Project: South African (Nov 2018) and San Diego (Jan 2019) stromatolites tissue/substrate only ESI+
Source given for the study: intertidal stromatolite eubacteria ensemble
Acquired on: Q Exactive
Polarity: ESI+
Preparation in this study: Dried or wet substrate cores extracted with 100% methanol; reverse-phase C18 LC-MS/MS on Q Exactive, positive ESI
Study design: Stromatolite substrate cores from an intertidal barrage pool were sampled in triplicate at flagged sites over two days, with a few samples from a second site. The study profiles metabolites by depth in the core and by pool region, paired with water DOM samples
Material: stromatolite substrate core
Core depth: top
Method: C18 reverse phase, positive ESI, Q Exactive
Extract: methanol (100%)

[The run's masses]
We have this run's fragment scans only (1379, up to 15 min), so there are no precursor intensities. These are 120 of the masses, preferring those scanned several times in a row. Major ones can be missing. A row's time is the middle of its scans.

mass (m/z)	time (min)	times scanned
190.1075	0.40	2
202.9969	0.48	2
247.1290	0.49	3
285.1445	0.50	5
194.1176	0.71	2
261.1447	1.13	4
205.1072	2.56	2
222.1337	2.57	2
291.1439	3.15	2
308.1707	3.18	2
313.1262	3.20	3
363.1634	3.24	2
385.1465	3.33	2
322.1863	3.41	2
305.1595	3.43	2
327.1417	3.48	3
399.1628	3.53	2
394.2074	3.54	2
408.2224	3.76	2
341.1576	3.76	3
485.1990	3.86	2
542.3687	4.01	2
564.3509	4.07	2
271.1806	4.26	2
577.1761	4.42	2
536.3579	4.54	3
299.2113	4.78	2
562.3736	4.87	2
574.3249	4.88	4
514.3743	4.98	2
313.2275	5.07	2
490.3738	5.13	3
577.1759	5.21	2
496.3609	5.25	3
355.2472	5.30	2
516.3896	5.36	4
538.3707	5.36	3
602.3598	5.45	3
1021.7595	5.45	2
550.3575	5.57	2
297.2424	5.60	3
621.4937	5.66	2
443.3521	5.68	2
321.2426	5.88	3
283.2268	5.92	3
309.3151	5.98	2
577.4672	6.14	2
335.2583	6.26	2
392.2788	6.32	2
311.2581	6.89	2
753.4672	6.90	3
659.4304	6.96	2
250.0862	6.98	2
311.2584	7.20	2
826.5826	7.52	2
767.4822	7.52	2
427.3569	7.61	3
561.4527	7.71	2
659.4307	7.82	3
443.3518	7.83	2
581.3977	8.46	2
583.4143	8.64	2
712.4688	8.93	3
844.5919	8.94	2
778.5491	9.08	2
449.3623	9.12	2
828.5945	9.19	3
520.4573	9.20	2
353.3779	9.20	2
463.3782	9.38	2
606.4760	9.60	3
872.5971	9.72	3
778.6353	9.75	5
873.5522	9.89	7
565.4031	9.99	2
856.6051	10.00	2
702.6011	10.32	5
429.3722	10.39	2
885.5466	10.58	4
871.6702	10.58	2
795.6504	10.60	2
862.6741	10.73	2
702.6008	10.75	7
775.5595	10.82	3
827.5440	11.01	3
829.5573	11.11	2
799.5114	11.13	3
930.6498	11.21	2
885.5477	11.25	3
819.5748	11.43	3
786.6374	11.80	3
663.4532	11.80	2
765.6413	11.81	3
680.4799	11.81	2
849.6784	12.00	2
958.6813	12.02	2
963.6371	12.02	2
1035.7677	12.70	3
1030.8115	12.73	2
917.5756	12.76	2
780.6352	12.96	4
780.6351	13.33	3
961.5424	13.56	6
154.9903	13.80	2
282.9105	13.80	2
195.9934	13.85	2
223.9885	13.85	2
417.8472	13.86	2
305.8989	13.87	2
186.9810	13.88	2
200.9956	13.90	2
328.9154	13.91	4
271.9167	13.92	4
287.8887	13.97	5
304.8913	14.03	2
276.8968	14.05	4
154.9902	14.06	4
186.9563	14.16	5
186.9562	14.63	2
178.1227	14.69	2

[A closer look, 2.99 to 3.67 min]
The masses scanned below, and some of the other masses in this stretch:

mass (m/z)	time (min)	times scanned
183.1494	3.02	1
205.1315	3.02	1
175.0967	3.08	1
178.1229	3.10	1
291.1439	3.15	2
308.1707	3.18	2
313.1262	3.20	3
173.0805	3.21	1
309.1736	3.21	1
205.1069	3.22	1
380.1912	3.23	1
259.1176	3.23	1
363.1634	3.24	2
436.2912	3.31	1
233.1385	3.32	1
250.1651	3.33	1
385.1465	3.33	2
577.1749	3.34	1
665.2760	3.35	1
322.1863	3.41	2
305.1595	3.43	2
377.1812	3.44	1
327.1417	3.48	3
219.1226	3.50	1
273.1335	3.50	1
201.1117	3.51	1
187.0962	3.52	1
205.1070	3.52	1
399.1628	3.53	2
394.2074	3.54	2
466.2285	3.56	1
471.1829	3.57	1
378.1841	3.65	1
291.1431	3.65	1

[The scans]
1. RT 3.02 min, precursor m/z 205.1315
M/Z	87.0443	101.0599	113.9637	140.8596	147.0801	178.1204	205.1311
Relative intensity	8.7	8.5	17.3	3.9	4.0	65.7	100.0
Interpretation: Ion formula probably C10H18N2NaO+. (p = 0.51).
Peaks: 178.1204 C9H17NNaO+; 205.1311 C10H18N2NaO+ precursor

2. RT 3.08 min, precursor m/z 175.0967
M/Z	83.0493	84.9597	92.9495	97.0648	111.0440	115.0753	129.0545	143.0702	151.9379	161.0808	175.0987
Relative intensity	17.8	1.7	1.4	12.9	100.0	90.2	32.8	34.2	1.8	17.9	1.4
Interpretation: Likely Dimethyl adipate, COC(=O)CCCCC(=O)OC (C8H14O4, [M+H]+). (p = 0.75). Likely class: Fatty Acyls.
Peaks: 83.0493 C5H7O+; 97.0648 C6H9O+; 111.0440 C6H7O2+; 115.0753 C6H11O2+ (piece *CCCCC(=O)OC); 129.0545 C6H9O3+; 143.0702 C7H11O3+; 161.0808 C7H13O4+
Candidates for C8H14O4 [M+H]+, with the chance of each: 75% Dimethyl adipate, COC(=O)CCCCC(=O)OC; 25% not listed

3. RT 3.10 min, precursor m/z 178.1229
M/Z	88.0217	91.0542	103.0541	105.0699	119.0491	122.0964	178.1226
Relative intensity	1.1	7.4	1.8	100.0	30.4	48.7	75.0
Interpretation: Likely N-Phenethylpropionamide, CCC(=O)NCCc1ccccc1 (C11H15NO, [M+H]+). (p = 0.77). Likely class: Benzene and substituted derivatives.
Peaks: 91.0542 C7H7+ benzyl/tropylium; 105.0699 C8H9+ (piece *CCc1ccccc1); 119.0491 C8H7O+; 122.0964 C8H12N+ (piece *NCCc1ccccc1); 178.1226 C11H16NO+ precursor
Candidates for C11H15NO [M+H]+, with the chance of each: 77% N-Phenethylpropionamide, CCC(=O)NCCc1ccccc1; 23% not listed

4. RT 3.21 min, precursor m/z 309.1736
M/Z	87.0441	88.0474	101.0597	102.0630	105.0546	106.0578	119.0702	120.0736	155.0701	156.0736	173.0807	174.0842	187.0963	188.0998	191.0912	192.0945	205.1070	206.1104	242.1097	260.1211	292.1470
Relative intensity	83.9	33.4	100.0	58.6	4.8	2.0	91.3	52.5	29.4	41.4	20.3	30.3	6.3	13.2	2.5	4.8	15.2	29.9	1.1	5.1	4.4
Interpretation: Likely formula C13H22O7 ([M+NH4]+, ion C13H26NO7+). What was isolated is the M+1 isotope of that ion. (p = 0.83)

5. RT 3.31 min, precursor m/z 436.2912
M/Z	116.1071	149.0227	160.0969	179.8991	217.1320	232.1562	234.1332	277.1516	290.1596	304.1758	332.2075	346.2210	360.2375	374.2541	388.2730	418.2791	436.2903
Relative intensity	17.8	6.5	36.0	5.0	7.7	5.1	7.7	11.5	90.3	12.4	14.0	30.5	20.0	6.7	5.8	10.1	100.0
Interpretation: Ion formula probably C21H42NO8+. (p = 0.51).
Peaks: 116.1071 C6H14NO+; 149.0227 C8H5O3+; 160.0969 C7H14NO3+; 234.1332 C10H20NO5+; 290.1596 C13H24NO6+; 304.1758 C14H26NO6+; 332.2075 C16H30NO6+; 346.2210 C17H32NO6+; 360.2375 C18H34NO6+; 374.2541 C19H36NO6+; 418.2791 C21H40NO7+; 436.2903 C21H42NO8+ precursor

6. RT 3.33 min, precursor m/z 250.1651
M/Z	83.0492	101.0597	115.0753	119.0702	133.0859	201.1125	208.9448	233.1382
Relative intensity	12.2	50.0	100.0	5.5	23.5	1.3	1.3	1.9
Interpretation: Composition C11H24NO5+; not identified further. (p = 1.00).
Peaks: 83.0492 C5H7O+; 101.0597 C5H9O2+; 115.0753 C6H11O2+; 119.0702 C5H11O3+; 133.0859 C6H13O3+

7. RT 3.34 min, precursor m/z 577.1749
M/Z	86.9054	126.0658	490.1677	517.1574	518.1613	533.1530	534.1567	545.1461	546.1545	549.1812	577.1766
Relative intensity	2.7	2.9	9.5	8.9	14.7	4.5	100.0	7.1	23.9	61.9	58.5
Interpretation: Level 4: C27H23F2N8O5+.
Peaks: 490.1677 C26H22F2N5O3+; 545.1461 C26H19F2N8O4+; 546.1545 C26H20F2N8O4+•; 549.1812 C26H23F2N8O4+; 577.1766 C27H23F2N8O5+ precursor

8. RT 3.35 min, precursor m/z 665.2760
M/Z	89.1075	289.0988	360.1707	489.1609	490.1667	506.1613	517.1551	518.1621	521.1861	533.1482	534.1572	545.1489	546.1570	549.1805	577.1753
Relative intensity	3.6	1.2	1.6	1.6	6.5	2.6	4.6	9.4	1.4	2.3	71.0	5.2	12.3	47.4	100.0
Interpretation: Ranked ion formulas (unconfirmed): C28H45N2O16+, score 0.22.

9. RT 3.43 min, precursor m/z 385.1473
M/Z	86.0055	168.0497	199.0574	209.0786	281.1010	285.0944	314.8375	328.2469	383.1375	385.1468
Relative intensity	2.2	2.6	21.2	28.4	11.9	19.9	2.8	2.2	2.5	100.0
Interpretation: Likely formula C16H26O9 ([M+Na]+, ion C16H26NaO9+). (p = 0.73).
Peaks: 199.0574 C7H12NaO5+; 209.0786 C9H14NaO4+; 281.1010 C14H17O6+; 285.0944 C11H18NaO7+; 385.1468 C16H26NaO9+ precursor

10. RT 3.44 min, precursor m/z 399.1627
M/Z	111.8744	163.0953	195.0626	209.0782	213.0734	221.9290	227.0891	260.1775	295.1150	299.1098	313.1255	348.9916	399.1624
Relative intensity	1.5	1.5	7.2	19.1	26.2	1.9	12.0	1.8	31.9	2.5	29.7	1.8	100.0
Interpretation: Likely formula C17H28O9 ([M+Na]+, ion C17H28NaO9+). (p = 1.00). Likely class: Carboxylic acids and derivatives.
Peaks: 195.0626 C8H12NaO4+; 209.0782 C9H14NaO4+; 213.0734 C8H14NaO5+; 227.0891 C9H16NaO5+; 295.1150 C13H20NaO6+; 299.1098 C12H20NaO7+; 313.1255 C13H22NaO7+; 399.1624 C17H28NaO9+ precursor
Candidates for C17H28O9 [M+Na]+, with the chance of each: 20% COC(=O)CC(C)OC(=O)CC(C)OC(=O)CC(C)OC(=O)CC(C)O (in silico); 80% not listed

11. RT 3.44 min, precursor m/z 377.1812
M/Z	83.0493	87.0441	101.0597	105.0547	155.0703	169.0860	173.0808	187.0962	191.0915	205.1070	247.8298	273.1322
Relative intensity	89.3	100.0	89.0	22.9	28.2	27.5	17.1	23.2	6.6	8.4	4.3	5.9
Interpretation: Likely formula C17H28O9 ([M+H]+, ion C17H29O9+). (p = 0.90).
Peaks: 83.0493 C5H7O+; 87.0441 C4H7O2+; 101.0597 C5H9O2+; 105.0547 C4H9O3+; 155.0703 C8H11O3+; 169.0860 C9H13O3+; 173.0808 C8H13O4+; 187.0962 C9H15O4+; 191.0915 C8H15O5+; 205.1070 C9H17O5+; 273.1322 C13H21O6+

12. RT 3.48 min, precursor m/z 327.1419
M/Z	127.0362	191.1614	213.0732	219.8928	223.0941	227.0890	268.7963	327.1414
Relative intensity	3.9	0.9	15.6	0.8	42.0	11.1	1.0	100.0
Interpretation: Likely formula C14H24O7 ([M+Na]+, ion C14H24NaO7+). (p = 0.97).
Peaks: 127.0362 C4H8NaO3+; 213.0732 C8H14NaO5+; 223.0941 C10H16NaO4+; 227.0890 C9H16NaO5+; 327.1414 C14H24NaO7+ precursor
Candidates for C14H24O7 [M+Na]+, with the chance of each: 23% CCOC(=O)CC(C)OC(=O)CC(C)OC(=O)CC(C)O; 3% 6-[4-(4-hydroxybutanoyloxy)butanoyloxy]hexanoic acid, O=C(O)CCCCCOC(=O)CCCOC(=O)CCCO; 74% not listed

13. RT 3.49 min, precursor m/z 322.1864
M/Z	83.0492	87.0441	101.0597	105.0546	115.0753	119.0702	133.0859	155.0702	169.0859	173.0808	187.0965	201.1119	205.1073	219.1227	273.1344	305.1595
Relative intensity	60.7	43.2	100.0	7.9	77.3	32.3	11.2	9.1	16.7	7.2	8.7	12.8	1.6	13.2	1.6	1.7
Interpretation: Comes out with scan 12, and together they fit one molecule, C14H24O7, as [M+Na]+ there and [M+NH4]+ here. The ion is then C14H28NO7+.
Peaks: 83.0492 C5H7O+; 87.0441 C4H7O2+; 101.0597 C5H9O2+; 105.0546 C4H9O3+; 115.0753 C6H11O2+; 119.0702 C5H11O3+; 133.0859 C6H13O3+; 155.0702 C8H11O3+; 169.0859 C9H13O3+; 173.0808 C8H13O4+; 187.0965 C9H15O4+; 201.1119 C10H17O4+; 219.1227 C10H19O5+
Candidates for C14H24O7 [M+NH4]+, with the chance of each: 14% COC(=O)CC(C)OC(=O)CC(C)OC(=O)CC(C)OC; 3% CCC(CC(=O)OC(C)CC(=O)OC)OC(=O)CC(C)O (in silico); 83% not listed

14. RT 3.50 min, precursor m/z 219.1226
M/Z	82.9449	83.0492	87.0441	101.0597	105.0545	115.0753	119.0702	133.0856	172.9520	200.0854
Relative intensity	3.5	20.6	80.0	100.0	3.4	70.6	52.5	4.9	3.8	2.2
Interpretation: Likely formula C10H18O5 ([M+H]+, ion C10H19O5+). (p = 0.99).
Peaks: 83.0492 C5H7O+; 87.0441 C4H7O2+; 101.0597 C5H9O2+; 115.0753 C6H11O2+; 119.0702 C5H11O3+; 133.0856 C6H13O3+
Candidates for C10H18O5 [M+H]+, with the chance of each: 13% 3-(3-hydroxypentanoyloxy)pentanoic acid, CCC(O)CC(=O)OC(CC)CC(=O)O; 12% 3-(3-hydroxyhexanoyloxy)butanoic acid, CCCC(O)CC(=O)OC(C)CC(=O)O; 75% not listed

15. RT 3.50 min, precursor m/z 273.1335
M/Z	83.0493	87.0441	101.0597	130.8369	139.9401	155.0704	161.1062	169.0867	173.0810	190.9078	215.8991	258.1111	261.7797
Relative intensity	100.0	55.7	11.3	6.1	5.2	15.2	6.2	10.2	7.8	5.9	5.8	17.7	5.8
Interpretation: Likely formula C13H20O6 ([M+H]+, ion C13H21O6+). (p = 0.81).
Peaks: 83.0493 C5H7O+; 87.0441 C4H7O2+; 101.0597 C5H9O2+; 155.0704 C8H11O3+; 169.0867 C9H13O3+; 173.0810 C8H13O4+
Candidates for C13H20O6 [M+H]+, with the chance of each: 16% CC1CCC(=O)OC(C)CC(=O)OC(C)CC(=O)O1 (in silico); 8% CCC1CC(=O)OC(C)CC(=O)OC(C)CC(=O)O1; 76% not listed

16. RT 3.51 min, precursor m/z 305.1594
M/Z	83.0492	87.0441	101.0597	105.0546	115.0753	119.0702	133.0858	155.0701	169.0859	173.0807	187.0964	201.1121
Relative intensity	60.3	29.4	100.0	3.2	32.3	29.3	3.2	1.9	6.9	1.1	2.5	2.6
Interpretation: Comes out with scan 12, and the two masses fit one molecule, C14H24O7, as [M+Na]+ there and [M+H]+ here. So this ion is probably C14H25O7+.
Peaks: 83.0492 C5H7O+; 87.0441 C4H7O2+; 101.0597 C5H9O2+; 115.0753 C6H11O2+; 119.0702 C5H11O3+; 169.0859 C9H13O3+

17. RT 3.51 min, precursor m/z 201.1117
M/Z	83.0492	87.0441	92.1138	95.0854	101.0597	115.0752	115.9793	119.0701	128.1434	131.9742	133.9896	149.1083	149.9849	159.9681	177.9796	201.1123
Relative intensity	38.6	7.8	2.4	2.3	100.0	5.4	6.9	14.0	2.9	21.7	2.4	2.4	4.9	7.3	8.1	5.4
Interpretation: Composition C10H17O4+; not identified further. (p = 1.00).
Peaks: 83.0492 C5H7O+; 87.0441 C4H7O2+; 101.0597 C5H9O2+; 115.0752 C6H11O2+; 119.0701 C5H11O3+; 201.1123 C10H17O4+ precursor

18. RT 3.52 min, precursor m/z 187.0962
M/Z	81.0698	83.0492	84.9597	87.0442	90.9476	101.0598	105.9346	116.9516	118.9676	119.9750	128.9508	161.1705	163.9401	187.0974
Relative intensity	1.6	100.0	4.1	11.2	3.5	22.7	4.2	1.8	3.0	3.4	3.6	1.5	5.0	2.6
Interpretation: Composition C9H15O4+; not identified further. (p = 0.99).
Peaks: 83.0492 C5H7O+; 87.0442 C4H7O2+; 101.0598 C5H9O2+; 187.0974 C9H15O4+ precursor

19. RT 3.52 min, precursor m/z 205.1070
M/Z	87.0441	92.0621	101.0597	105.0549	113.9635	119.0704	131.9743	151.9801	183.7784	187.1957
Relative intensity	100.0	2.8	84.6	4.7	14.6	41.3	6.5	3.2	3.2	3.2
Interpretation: Likely formula C9H16O5 ([M+H]+, ion C9H17O5+). (p = 0.98).
Peaks: 87.0441 C4H7O2+; 101.0597 C5H9O2+; 105.0549 C4H9O3+; 119.0704 C5H11O3+

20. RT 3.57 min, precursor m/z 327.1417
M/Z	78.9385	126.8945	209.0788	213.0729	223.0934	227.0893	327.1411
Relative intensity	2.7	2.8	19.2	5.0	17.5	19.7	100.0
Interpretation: Likely formula C14H24O7 ([M+Na]+, ion C14H24NaO7+). (p = 0.97).
Peaks: 209.0788 C9H14NaO4+; 213.0729 C8H14NaO5+; 223.0934 C10H16NaO4+; 227.0893 C9H16NaO5+; 327.1411 C14H24NaO7+ precursor

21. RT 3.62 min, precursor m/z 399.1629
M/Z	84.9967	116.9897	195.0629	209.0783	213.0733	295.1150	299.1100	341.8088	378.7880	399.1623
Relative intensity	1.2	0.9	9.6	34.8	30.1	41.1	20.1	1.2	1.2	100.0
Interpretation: Likely formula C17H28O9 ([M+Na]+, ion C17H28NaO9+). (p = 0.99). Likely class: Carboxylic acids and derivatives.
Peaks: 195.0629 C8H12NaO4+; 209.0783 C9H14NaO4+; 213.0733 C8H14NaO5+; 295.1150 C13H20NaO6+; 299.1100 C12H20NaO7+; 399.1623 C17H28NaO9+ precursor
Candidates for C17H28O9 [M+Na]+, with the chance of each: 20% COC(=O)CC(C)OC(=O)CC(C)OC(=O)CC(C)OC(=O)CC(C)O (in silico); 80% not listed

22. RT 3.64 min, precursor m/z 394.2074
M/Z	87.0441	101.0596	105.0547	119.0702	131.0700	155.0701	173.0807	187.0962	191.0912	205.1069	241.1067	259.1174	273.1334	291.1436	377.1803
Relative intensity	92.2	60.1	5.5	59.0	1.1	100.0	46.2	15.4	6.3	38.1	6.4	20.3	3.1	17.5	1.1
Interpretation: Elutes with scan 10, and together they fit one molecule, C17H28O9, as [M+Na]+ there and [M+NH4]+ here. So this ion is probably C17H32NO9+.
Peaks: 87.0441 C4H7O2+; 101.0596 C5H9O2+; 105.0547 C4H9O3+; 119.0702 C5H11O3+; 155.0701 C8H11O3+; 173.0807 C8H13O4+; 187.0962 C9H15O4+; 191.0912 C8H15O5+; 205.1069 C9H17O5+; 259.1174 C12H19O6+; 291.1436 C13H23O7+

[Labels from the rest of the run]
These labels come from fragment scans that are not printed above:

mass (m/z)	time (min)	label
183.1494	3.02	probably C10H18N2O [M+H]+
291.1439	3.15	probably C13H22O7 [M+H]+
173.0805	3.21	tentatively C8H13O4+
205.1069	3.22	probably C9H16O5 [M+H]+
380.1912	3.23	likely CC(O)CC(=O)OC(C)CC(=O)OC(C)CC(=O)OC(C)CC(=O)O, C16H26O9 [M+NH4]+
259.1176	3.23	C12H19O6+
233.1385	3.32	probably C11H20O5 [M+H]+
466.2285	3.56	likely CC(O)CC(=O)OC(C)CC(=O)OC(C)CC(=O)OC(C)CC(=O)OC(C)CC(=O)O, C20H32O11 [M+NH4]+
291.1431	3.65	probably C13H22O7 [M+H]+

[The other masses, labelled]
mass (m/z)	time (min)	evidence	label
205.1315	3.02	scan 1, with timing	probably [M+Na]+ of the molecule that gives 183.1494 (C10H18N2O)
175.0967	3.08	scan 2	likely Dimethyl adipate, C8H14O4 [M+H]+, usually a lab contaminant
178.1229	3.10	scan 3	likely N-Phenethylpropionamide, C11H15NO [M+H]+
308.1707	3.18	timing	probably [M+NH4]+ of the molecule that gives 291.1439 (C13H22O7)
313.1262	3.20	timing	probably [M+Na]+ of the molecule that gives 291.1439 (C13H22O7)
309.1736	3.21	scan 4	perhaps an isotope peak of C13H26NO7+
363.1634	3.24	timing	probably [M+H]+ of the molecule that gives 380.1912 (C16H26O9)
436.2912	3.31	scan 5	tentatively C21H42NO8+
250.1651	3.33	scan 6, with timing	probably [M+NH4]+ of the molecule that gives 233.1385 (C11H20O5)
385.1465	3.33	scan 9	probably C16H26O9 [M+Na]+
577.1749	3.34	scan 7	C27H23F2N8O5+
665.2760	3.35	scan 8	unlabelled
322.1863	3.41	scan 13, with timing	probably [M+NH4]+ of the molecule that gives 305.1595 (C14H24O7)
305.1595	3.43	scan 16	probably C14H24O7 [M+H]+
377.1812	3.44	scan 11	probably C17H28O9 [M+H]+
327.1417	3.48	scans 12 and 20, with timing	probably [M+Na]+ of the molecule that gives 305.1595 (C14H24O7)
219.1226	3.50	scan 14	probably C10H18O5 [M+H]+
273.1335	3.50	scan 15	probably C13H20O6 [M+H]+
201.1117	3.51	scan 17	C10H17O4+
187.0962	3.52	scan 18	C9H15O4+
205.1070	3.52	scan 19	probably C9H16O5 [M+H]+
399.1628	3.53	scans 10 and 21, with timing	probably [M+Na]+ of the molecule that gives 394.2074 (C17H28O9)
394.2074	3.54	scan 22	probably C17H28O9 [M+NH4]+
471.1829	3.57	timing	probably [M+Na]+ of the molecule that gives 466.2285 (C20H32O11)
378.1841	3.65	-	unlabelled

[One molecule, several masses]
- At 3.02 min, 2 masses probably come from one molecule, C10H18N2O: 183.1494 [M+H]+ and 205.1315 [M+Na]+.
- At 3.15 min, 3 masses probably come from one molecule, C13H22O7: 291.1439 [M+H]+, 313.1262 [M+Na]+ and 308.1707 [M+NH4]+.
- At 3.23 min, 2 masses probably come from one molecule, likely CC(O)CC(=O)OC(C)CC(=O)OC(C)CC(=O)OC(C)CC(=O)O (C16H26O9): 380.1912 [M+NH4]+ and 363.1634 [M+H]+.
- At 3.32 min, 2 masses probably come from one molecule, C11H20O5: 233.1385 [M+H]+ and 250.1651 [M+NH4]+.
- At 3.43 min, 3 masses probably come from one molecule, C14H24O7: 305.1595 [M+H]+, 327.1417 [M+Na]+ and 322.1863 [M+NH4]+.
- At 3.54 min, 2 masses probably come from one molecule, C17H28O9: 394.2074 [M+NH4]+ and 399.1628 [M+Na]+.
- At 3.56 min, 2 masses probably come from one molecule, likely CC(O)CC(=O)OC(C)CC(=O)OC(C)CC(=O)OC(C)CC(=O)OC(C)CC(=O)O (C20H32O11): 466.2285 [M+NH4]+ and 471.1829 [M+Na]+.